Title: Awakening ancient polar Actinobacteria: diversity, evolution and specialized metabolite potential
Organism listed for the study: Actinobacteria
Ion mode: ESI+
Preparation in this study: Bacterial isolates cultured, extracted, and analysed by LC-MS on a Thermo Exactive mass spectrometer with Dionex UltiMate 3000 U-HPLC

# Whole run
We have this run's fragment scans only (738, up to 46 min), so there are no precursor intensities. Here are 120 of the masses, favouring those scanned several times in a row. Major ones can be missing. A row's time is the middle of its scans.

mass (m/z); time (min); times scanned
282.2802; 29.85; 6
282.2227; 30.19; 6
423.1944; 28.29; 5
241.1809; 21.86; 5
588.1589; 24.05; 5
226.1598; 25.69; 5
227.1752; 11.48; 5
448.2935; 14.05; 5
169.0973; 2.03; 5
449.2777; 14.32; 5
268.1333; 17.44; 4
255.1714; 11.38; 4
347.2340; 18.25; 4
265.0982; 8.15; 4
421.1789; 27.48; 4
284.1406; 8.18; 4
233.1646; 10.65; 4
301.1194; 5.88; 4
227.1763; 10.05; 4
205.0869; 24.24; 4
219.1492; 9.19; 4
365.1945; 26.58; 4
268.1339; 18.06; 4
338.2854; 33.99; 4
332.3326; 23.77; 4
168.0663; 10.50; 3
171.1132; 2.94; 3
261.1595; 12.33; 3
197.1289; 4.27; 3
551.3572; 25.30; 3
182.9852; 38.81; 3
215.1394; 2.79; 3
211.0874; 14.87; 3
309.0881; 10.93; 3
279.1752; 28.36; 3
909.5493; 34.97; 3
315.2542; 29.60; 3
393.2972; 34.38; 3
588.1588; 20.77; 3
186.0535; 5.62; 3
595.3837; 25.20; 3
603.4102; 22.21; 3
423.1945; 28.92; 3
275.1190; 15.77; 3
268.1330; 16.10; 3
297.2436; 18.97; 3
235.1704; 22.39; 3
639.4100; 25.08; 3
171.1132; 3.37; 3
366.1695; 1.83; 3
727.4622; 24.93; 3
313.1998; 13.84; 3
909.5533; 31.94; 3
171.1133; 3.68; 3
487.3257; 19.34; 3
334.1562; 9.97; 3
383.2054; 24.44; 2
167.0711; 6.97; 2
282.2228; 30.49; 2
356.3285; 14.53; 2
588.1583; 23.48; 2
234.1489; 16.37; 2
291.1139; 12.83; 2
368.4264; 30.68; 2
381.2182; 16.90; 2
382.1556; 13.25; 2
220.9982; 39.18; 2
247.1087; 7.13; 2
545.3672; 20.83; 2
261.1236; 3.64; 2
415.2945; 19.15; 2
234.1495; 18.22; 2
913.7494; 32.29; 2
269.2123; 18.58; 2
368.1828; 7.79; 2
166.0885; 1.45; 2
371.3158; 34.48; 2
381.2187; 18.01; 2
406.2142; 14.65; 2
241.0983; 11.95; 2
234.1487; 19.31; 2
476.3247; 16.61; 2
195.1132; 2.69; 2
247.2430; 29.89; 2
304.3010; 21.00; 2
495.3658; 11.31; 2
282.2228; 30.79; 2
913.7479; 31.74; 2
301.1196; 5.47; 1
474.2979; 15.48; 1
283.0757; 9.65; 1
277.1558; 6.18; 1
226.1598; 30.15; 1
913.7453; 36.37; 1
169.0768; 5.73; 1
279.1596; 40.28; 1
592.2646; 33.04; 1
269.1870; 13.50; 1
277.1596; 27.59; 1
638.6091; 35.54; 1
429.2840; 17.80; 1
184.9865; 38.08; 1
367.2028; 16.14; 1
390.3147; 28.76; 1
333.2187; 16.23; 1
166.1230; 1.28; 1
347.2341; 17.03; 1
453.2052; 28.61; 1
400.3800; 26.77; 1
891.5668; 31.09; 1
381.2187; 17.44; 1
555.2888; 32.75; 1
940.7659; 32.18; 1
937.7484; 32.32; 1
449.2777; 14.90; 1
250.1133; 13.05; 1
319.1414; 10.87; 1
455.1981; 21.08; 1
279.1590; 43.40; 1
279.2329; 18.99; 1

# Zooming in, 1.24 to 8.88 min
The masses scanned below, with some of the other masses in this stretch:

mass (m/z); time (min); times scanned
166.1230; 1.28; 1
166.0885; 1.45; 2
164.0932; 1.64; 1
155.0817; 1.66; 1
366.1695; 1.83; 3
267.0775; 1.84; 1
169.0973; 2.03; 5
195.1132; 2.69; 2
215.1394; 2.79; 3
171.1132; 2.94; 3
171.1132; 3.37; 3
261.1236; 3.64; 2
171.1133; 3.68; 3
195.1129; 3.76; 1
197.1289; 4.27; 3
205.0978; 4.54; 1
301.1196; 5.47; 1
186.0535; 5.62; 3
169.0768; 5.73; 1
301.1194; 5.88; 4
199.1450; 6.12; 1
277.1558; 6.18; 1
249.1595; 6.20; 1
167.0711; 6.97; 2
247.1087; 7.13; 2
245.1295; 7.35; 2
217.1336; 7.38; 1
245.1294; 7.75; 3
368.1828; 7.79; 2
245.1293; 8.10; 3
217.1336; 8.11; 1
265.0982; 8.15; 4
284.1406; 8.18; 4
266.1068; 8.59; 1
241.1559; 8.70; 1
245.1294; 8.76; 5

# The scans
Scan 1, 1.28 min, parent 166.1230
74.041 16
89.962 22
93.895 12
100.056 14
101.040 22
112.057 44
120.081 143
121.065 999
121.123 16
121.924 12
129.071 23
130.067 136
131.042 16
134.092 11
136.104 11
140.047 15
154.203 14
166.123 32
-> Ion formula C10H16NO+; adduct and structure open. This scan alone may not settle the call.
Assigned peaks: 166.123 C10H16NO+ precursor; 121.065 C8H9O+; 120.081 C8H10N+

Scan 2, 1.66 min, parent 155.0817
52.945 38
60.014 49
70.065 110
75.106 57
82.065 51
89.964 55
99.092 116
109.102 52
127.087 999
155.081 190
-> [M+H]+ of C7H10N2O2; probably Cyclo-prolylglycine, O=C1NCC(=O)N2CCCC12 or a near isomer. Class: Carboxylic acids and derivatives.
Assigned peaks: 155.081 C7H11N2O2+ precursor; 127.087 C6H11N2O+; 99.092 C5H11N2+; 82.065 C5H8N+; 70.065 C4H8N+

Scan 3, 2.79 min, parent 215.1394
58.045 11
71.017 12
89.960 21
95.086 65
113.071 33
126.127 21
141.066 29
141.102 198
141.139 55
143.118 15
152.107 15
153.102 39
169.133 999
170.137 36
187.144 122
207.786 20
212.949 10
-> Ion formula probably C10H19N2O3+.
Ranked candidates for C10H18N2O3 [M+H]+: 0.08 Dethiobiotin, CC1NC(=O)NC1CCCCCC(=O)O; 0.06 3-butan-2-yl-6-(1-hydroxyethyl)piperazine-2,5-dione, CCC(C)C1NC(=O)C(C(C)O)NC1=O (in silico); 0.04 CC(C)CC1NC(=O)C(C(C)O)NC1=O; 0.82 something else
Assigned peaks: 187.144 C9H19N2O2+; 169.133 C9H17N2O+; 141.139 C8H17N2+; 141.102 C7H13N2O+; 95.086 C7H11+

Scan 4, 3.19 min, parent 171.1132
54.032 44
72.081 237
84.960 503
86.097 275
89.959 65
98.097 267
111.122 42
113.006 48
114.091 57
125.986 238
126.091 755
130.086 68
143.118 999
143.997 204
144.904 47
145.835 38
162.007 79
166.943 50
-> Ion C8H15N2O2+, likely [M+H]+ of C8H14N2O2; structure open.
Ranked candidates for C8H14N2O2 [M+H]+: 0.13 5,5-diethyl-1,3-diazinane-4,6-dione, CCC1(CC)C(=O)NCNC1=O; 0.06 3,3-diethylpiperazine-2,5-dione, CCC1(CC)NC(=O)CNC1=O; 0.04 3-(2-methylpropyl)piperazine-2,5-dione, CC(C)CC1NC(=O)CNC1=O; 0.04 3,3-diethylpiperazine-2,6-dione, CCC1(CC)NCC(=O)NC1=O; 0.73 something else
Assigned peaks: 143.118 C7H15N2O+; 130.086 C6H12NO2+; 126.091 C7H12NO+; 114.091 C6H12NO+; 98.097 C6H12N+; 86.097 C5H12N+; 72.081 C4H10N+

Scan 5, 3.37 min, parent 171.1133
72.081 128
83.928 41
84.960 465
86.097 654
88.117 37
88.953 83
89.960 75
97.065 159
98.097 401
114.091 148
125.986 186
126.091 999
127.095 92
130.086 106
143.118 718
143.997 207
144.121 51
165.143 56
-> Ion C8H15N2O2+, likely [M+H]+ of C8H14N2O2; structure open.
Ranked candidates for C8H14N2O2 [M+H]+: 0.13 5,5-diethyl-1,3-diazinane-4,6-dione, CCC1(CC)C(=O)NCNC1=O; 0.06 3,3-diethylpiperazine-2,5-dione, CCC1(CC)NC(=O)CNC1=O; 0.04 3-(2-methylpropyl)piperazine-2,5-dione, CC(C)CC1NC(=O)CNC1=O; 0.04 3,3-diethylpiperazine-2,6-dione, CCC1(CC)NCC(=O)NC1=O; 0.73 something else
Assigned peaks: 143.118 C7H15N2O+; 130.086 C6H12NO2+; 126.091 C7H12NO+; 114.091 C6H12NO+; 98.097 C6H12N+; 97.065 C6H9O+; 86.097 C5H12N+; 72.081 C4H10N+

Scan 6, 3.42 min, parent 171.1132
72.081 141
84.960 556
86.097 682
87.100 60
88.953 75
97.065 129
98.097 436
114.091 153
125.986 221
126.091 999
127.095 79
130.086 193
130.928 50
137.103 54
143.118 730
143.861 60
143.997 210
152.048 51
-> Ion C8H15N2O2+, likely [M+H]+ of C8H14N2O2; structure open.
Ranked candidates for C8H14N2O2 [M+H]+: 0.13 5,5-diethyl-1,3-diazinane-4,6-dione, CCC1(CC)C(=O)NCNC1=O; 0.06 3,3-diethylpiperazine-2,5-dione, CCC1(CC)NC(=O)CNC1=O; 0.04 3-(2-methylpropyl)piperazine-2,5-dione, CC(C)CC1NC(=O)CNC1=O; 0.04 3,3-diethylpiperazine-2,6-dione, CCC1(CC)NCC(=O)NC1=O; 0.73 something else
Assigned peaks: 143.118 C7H15N2O+; 130.086 C6H12NO2+; 126.091 C7H12NO+; 114.091 C6H12NO+; 98.097 C6H12N+; 97.065 C6H9O+; 86.097 C5H12N+; 72.081 C4H10N+

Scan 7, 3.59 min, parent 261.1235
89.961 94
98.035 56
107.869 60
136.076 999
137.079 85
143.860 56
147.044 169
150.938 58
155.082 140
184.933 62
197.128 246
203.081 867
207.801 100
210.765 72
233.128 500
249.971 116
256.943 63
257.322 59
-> [M+H]+ of C14H16N2O3; probably cyclo(tyrosyl-prolyl), O=C1NC(Cc2ccc(O)cc2)C(=O)N2CCCC12 or a near isomer. Class: Carboxylic acids and derivatives.
Assigned peaks: 233.128 C13H17N2O2+; 203.081 C11H11N2O2+; 155.082 C7H11N2O2+; 147.044 C9H7O2+; 136.076 C8H10NO+

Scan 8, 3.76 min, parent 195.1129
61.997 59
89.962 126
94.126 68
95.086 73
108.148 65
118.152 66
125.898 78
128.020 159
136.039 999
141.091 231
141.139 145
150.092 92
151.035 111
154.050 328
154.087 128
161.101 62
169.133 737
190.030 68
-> Mass differences fit C3H9N to 136.039. Small ions: 154.087 C8H12NO2+, 150.092 C9H12NO+, 141.091 C8H13O2+, 95.086 C7H11+.

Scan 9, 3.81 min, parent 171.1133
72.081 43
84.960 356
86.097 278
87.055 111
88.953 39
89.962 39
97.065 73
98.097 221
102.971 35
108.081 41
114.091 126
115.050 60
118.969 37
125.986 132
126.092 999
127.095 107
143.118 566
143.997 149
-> Ion C8H15N2O2+, likely [M+H]+ of C8H14N2O2; structure open.
Ranked candidates for C8H14N2O2 [M+H]+: 0.13 5,5-diethyl-1,3-diazinane-4,6-dione, CCC1(CC)C(=O)NCNC1=O; 0.06 3,3-diethylpiperazine-2,5-dione, CCC1(CC)NC(=O)CNC1=O; 0.04 3-(2-methylpropyl)piperazine-2,5-dione, CC(C)CC1NC(=O)CNC1=O; 0.04 3,3-diethylpiperazine-2,6-dione, CCC1(CC)NCC(=O)NC1=O; 0.73 something else
Assigned peaks: 143.118 C7H15N2O+; 126.092 C7H12NO+; 115.050 C4H7N2O2+; 114.091 C6H12NO+; 108.081 C7H10N+; 98.097 C6H12N+; 97.065 C6H9O+; 87.055 C3H7N2O+; 86.097 C5H12N+; 72.081 C4H10N+

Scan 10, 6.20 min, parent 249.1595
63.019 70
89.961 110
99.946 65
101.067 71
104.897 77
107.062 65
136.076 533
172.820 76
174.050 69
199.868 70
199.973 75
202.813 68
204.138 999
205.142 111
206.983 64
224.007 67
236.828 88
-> Mass differences fit CH3NO to 204.138. Small ions: 136.076 C8H10NO+. Often a marker: 136.076 (tyrosine immonium); isomers are possible.

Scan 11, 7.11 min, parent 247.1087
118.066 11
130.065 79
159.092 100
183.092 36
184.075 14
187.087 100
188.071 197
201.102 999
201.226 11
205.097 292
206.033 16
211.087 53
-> [M+H]+ of N-Acetyltryptophan (C13H14N2O3); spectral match. CC(=O)NC(Cc1c[nH]c2ccccc12)C(=O)O. Belongs to Organic acids and derivatives > Carboxylic acids and derivatives.
Assigned peaks: 211.087 C13H11N2O+; 205.097 C11H13N2O2+; 201.102 C12H13N2O+; 188.071 C11H10NO2+ (*C(Cc1c[nH]c2ccccc12)C(=O)O); 187.087 C11H11N2O+; 184.075 C12H10NO+; 183.092 C12H11N2+; 159.092 C10H11N2+ tryptophan immonium; 130.065 C9H8N+ indolylmethyl (quinolinium); 118.066 C8H8N+ (*c1c[nH]c2ccccc12)

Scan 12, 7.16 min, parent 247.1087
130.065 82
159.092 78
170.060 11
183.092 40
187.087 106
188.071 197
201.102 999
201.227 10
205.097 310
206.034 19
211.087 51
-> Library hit: N-Acetyltryptophan; C13H14N2O3; [M+H]+; c1cccc2c(CC(NC(C)=O)C(=O)O)c[nH]c12. Compound class: Carboxylic acids and derivatives.
Assigned peaks: 211.087 C13H11N2O+; 205.097 C11H13N2O2+; 201.102 C12H13N2O+; 188.071 C11H10NO2+ (*C(Cc1c[nH]c2ccccc12)C(=O)O); 187.087 C11H11N2O+; 183.092 C12H11N2+; 170.060 C11H8NO+; 159.092 C10H11N2+ tryptophan immonium; 130.065 C9H8N+ indolylmethyl (quinolinium)

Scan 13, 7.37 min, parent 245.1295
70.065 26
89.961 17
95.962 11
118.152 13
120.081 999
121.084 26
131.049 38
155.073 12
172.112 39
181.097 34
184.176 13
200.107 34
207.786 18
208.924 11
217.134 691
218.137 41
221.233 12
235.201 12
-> [M+H]+ of C14H16N2O2: cyclo(L-Phe-D-Pro), O=C1NC(Cc2ccccc2)C(=O)N2CCCC12, or an isomer much like it. Class: Carboxylic acids and derivatives.
Assigned peaks: 217.134 C13H17N2O+; 120.081 C8H10N+

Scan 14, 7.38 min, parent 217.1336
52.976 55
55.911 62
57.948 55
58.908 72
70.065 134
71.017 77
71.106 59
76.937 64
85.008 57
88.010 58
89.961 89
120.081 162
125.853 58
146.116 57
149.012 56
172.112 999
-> Ion formula C13H17N2O+; adduct and structure open. Possibly formed in the source.
Assigned peaks: 172.112 C12H14N+; 120.081 C8H10N+; 70.065 C4H8N+

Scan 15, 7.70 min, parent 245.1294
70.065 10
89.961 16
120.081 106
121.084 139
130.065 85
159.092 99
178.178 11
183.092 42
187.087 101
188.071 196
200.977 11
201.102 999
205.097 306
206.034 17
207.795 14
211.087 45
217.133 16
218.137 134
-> Ion formula C14H17N2O2+; adduct and structure open.
Assigned peaks: 211.087 C13H11N2O+; 205.097 C11H13N2O2+; 201.102 C12H13N2O+; 188.071 C11H10NO2+; 187.087 C11H11N2O+; 183.092 C12H11N2+; 159.092 C10H11N2+; 130.065 C9H8N+; 120.081 C8H10N+

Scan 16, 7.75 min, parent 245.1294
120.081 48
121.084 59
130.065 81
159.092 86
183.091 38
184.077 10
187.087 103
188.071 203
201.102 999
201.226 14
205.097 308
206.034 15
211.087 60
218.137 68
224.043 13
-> Ion formula C14H17N2O2+; adduct and structure open.
Assigned peaks: 211.087 C13H11N2O+; 205.097 C11H13N2O2+; 201.102 C12H13N2O+; 188.071 C11H10NO2+; 187.087 C11H11N2O+; 159.092 C10H11N2+; 130.065 C9H8N+; 120.081 C8H10N+

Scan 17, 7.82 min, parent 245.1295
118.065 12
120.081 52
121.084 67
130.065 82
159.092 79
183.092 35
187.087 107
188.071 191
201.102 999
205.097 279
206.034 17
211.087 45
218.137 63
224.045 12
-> Ion formula C14H17N2O2+; adduct and structure open.
Assigned peaks: 211.087 C13H11N2O+; 205.097 C11H13N2O2+; 201.102 C12H13N2O+; 188.071 C11H10NO2+; 187.087 C11H11N2O+; 159.092 C10H11N2+; 130.065 C9H8N+; 120.081 C8H10N+

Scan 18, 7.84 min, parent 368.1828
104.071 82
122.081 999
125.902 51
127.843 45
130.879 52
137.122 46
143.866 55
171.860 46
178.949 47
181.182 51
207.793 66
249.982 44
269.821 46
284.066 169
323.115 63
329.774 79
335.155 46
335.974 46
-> Small ions: 122.081 C4H12NO3+, 104.071 C4H10NO2+.

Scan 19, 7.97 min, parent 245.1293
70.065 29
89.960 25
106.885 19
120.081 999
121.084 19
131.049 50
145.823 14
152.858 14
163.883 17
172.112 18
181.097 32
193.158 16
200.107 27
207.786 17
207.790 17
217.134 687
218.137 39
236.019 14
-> [M+H]+ of C14H16N2O2: cyclo(L-Phe-D-Pro), O=C1NC(Cc2ccccc2)C(=O)N2CCCC12, or an isomer much like it. Class: Carboxylic acids and derivatives.
Assigned peaks: 217.134 C13H17N2O+; 131.049 C9H7O+; 120.081 C8H10N+

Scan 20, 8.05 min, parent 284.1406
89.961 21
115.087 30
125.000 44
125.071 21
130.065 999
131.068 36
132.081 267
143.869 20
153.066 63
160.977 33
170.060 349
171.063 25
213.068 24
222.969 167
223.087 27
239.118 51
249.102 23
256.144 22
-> Formula C16H17N3O2, ion [M+H]+. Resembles cyclo(L-Trp-L-Pro) (C1(=O)NC(Cc2c[nH]c3ccccc23)C(=O)N2CCCC12) but not peak for peak; possibly an isomer. Belongs to Organic acids and derivatives > Carboxylic acids and derivatives.
Assigned peaks: 239.118 C15H15N2O+; 170.060 C11H8NO+; 153.066 C7H9N2O2+; 132.081 C9H10N+; 130.065 C9H8N+; 125.071 C6H9N2O+; 115.087 C5H11N2O+

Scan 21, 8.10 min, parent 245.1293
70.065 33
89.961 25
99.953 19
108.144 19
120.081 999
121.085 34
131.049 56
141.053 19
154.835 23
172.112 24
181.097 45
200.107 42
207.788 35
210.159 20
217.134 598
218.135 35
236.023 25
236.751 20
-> [M+H]+ of C14H16N2O2: cyclo(L-Phe-D-Pro), O=C1NC(Cc2ccccc2)C(=O)N2CCCC12, or an isomer much like it. Class: Carboxylic acids and derivatives.
Assigned peaks: 217.134 C13H17N2O+; 200.107 C13H14NO+; 181.097 C9H13N2O2+; 131.049 C9H7O+; 120.081 C8H10N+

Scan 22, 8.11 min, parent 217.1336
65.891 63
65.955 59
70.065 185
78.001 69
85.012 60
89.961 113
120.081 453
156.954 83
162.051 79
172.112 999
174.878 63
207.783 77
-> Ion formula C13H17N2O+; adduct and structure open. Possibly formed in the source.
Assigned peaks: 172.112 C12H14N+; 120.081 C8H10N+; 70.065 C4H8N+

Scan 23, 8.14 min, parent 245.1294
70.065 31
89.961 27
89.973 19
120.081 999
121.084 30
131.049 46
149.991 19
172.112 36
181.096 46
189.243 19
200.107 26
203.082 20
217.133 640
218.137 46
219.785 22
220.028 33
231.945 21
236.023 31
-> [M+H]+ of C14H16N2O2: cyclo(L-Phe-D-Pro), O=C1NC(Cc2ccccc2)C(=O)N2CCCC12, or an isomer much like it. Class: Carboxylic acids and derivatives.
Assigned peaks: 217.133 C13H17N2O+; 131.049 C9H7O+; 120.081 C8H10N+

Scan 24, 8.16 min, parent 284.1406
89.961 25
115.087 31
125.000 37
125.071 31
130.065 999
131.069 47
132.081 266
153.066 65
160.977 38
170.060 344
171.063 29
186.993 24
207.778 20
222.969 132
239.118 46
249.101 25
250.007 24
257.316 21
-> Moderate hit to cyclo(L-Trp-L-Pro), O=C1NC(Cc2c[nH]c3ccccc23)C(=O)N2CCCC12; C16H17N3O2 as [M+H]+. The formula is firmer than the structure. Compound class: Organic acids and derivatives > Carboxylic acids and derivatives.
Assigned peaks: 239.118 C15H15N2O+; 170.060 C11H8NO+; 153.066 C7H9N2O2+; 132.081 C9H10N+; 130.065 C9H8N+; 125.071 C6H9N2O+; 115.087 C5H11N2O+

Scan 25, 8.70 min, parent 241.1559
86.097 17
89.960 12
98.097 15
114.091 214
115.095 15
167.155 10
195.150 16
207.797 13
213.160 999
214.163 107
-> Ion formula probably C12H21N2O3+. Class: Carboxylic acids and derivatives.
Assigned peaks: 213.160 C11H21N2O2+; 114.091 C6H12NO+

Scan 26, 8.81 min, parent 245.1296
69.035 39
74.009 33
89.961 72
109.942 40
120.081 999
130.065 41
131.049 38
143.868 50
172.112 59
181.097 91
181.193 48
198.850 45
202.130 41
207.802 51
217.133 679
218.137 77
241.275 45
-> [M+H]+ of C14H16N2O2: cyclo(L-Phe-D-Pro), O=C1NC(Cc2ccccc2)C(=O)N2CCCC12, or an isomer much like it. Class: Carboxylic acids and derivatives.
Assigned peaks: 217.133 C13H17N2O+; 181.097 C9H13N2O2+; 172.112 C12H14N+; 130.065 C9H8N+; 120.081 C8H10N+

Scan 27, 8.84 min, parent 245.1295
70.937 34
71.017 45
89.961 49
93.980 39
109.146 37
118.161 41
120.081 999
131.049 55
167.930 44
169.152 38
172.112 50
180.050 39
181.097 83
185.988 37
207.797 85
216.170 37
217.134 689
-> [M+H]+ of C14H16N2O2: cyclo(L-Phe-D-Pro), O=C1NC(Cc2ccccc2)C(=O)N2CCCC12, or an isomer much like it. Class: Carboxylic acids and derivatives.
Assigned peaks: 217.134 C13H17N2O+; 181.097 C9H13N2O2+; 172.112 C12H14N+; 131.049 C9H7O+; 120.081 C8H10N+

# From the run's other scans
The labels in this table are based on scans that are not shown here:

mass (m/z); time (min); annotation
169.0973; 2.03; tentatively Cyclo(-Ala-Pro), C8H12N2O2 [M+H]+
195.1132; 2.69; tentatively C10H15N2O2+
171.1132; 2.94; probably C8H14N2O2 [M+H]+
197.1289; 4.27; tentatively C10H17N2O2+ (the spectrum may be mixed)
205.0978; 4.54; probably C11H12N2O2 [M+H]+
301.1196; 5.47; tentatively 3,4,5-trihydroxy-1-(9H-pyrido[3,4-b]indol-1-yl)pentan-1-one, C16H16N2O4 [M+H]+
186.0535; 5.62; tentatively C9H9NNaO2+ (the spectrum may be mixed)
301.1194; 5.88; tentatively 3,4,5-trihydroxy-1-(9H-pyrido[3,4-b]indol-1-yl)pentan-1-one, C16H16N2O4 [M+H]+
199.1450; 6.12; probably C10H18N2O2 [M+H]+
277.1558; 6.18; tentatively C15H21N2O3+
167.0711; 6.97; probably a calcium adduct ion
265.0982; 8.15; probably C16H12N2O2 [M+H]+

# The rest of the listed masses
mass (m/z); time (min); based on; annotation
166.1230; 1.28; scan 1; probably C10H16NO+
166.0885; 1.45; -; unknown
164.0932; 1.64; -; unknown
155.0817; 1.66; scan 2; likely Cyclo-prolylglycine or an isomer, C7H10N2O2 [M+H]+
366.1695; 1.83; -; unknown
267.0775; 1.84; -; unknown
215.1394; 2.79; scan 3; tentatively C10H19N2O3+
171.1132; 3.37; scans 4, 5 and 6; probably C8H14N2O2 [M+H]+
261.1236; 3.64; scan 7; likely cyclo(tyrosyl-prolyl) or an isomer, C14H16N2O3 [M+H]+
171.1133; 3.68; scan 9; probably C8H14N2O2 [M+H]+
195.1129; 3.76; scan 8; unknown
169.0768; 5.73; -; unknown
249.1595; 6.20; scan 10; unknown
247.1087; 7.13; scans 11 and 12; putatively N-Acetyltryptophan, C13H14N2O3 [M+H]+
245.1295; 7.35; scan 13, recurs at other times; cyclo(L-Phe-D-Pro) or an isomer, C14H16N2O2 [M+H]+ (perhaps background, or a peak's tail)
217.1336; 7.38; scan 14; probably C13H17N2O+
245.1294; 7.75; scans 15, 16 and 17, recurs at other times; C14H17N2O2+ (perhaps background, or a peak's tail)
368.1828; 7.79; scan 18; unknown
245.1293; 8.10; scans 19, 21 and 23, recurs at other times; cyclo(L-Phe-D-Pro) or an isomer, C14H16N2O2 [M+H]+ (perhaps background, or a peak's tail)
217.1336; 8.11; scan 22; probably C13H17N2O+
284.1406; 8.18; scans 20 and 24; tentatively cyclo(L-Trp-L-Pro) or an isomer, C16H17N3O2 [M+H]+
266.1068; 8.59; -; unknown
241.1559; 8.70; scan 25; tentatively C12H21N2O3+
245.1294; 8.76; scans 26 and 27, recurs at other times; cyclo(L-Phe-D-Pro) or an isomer, C14H16N2O2 [M+H]+ (perhaps background, or a peak's tail)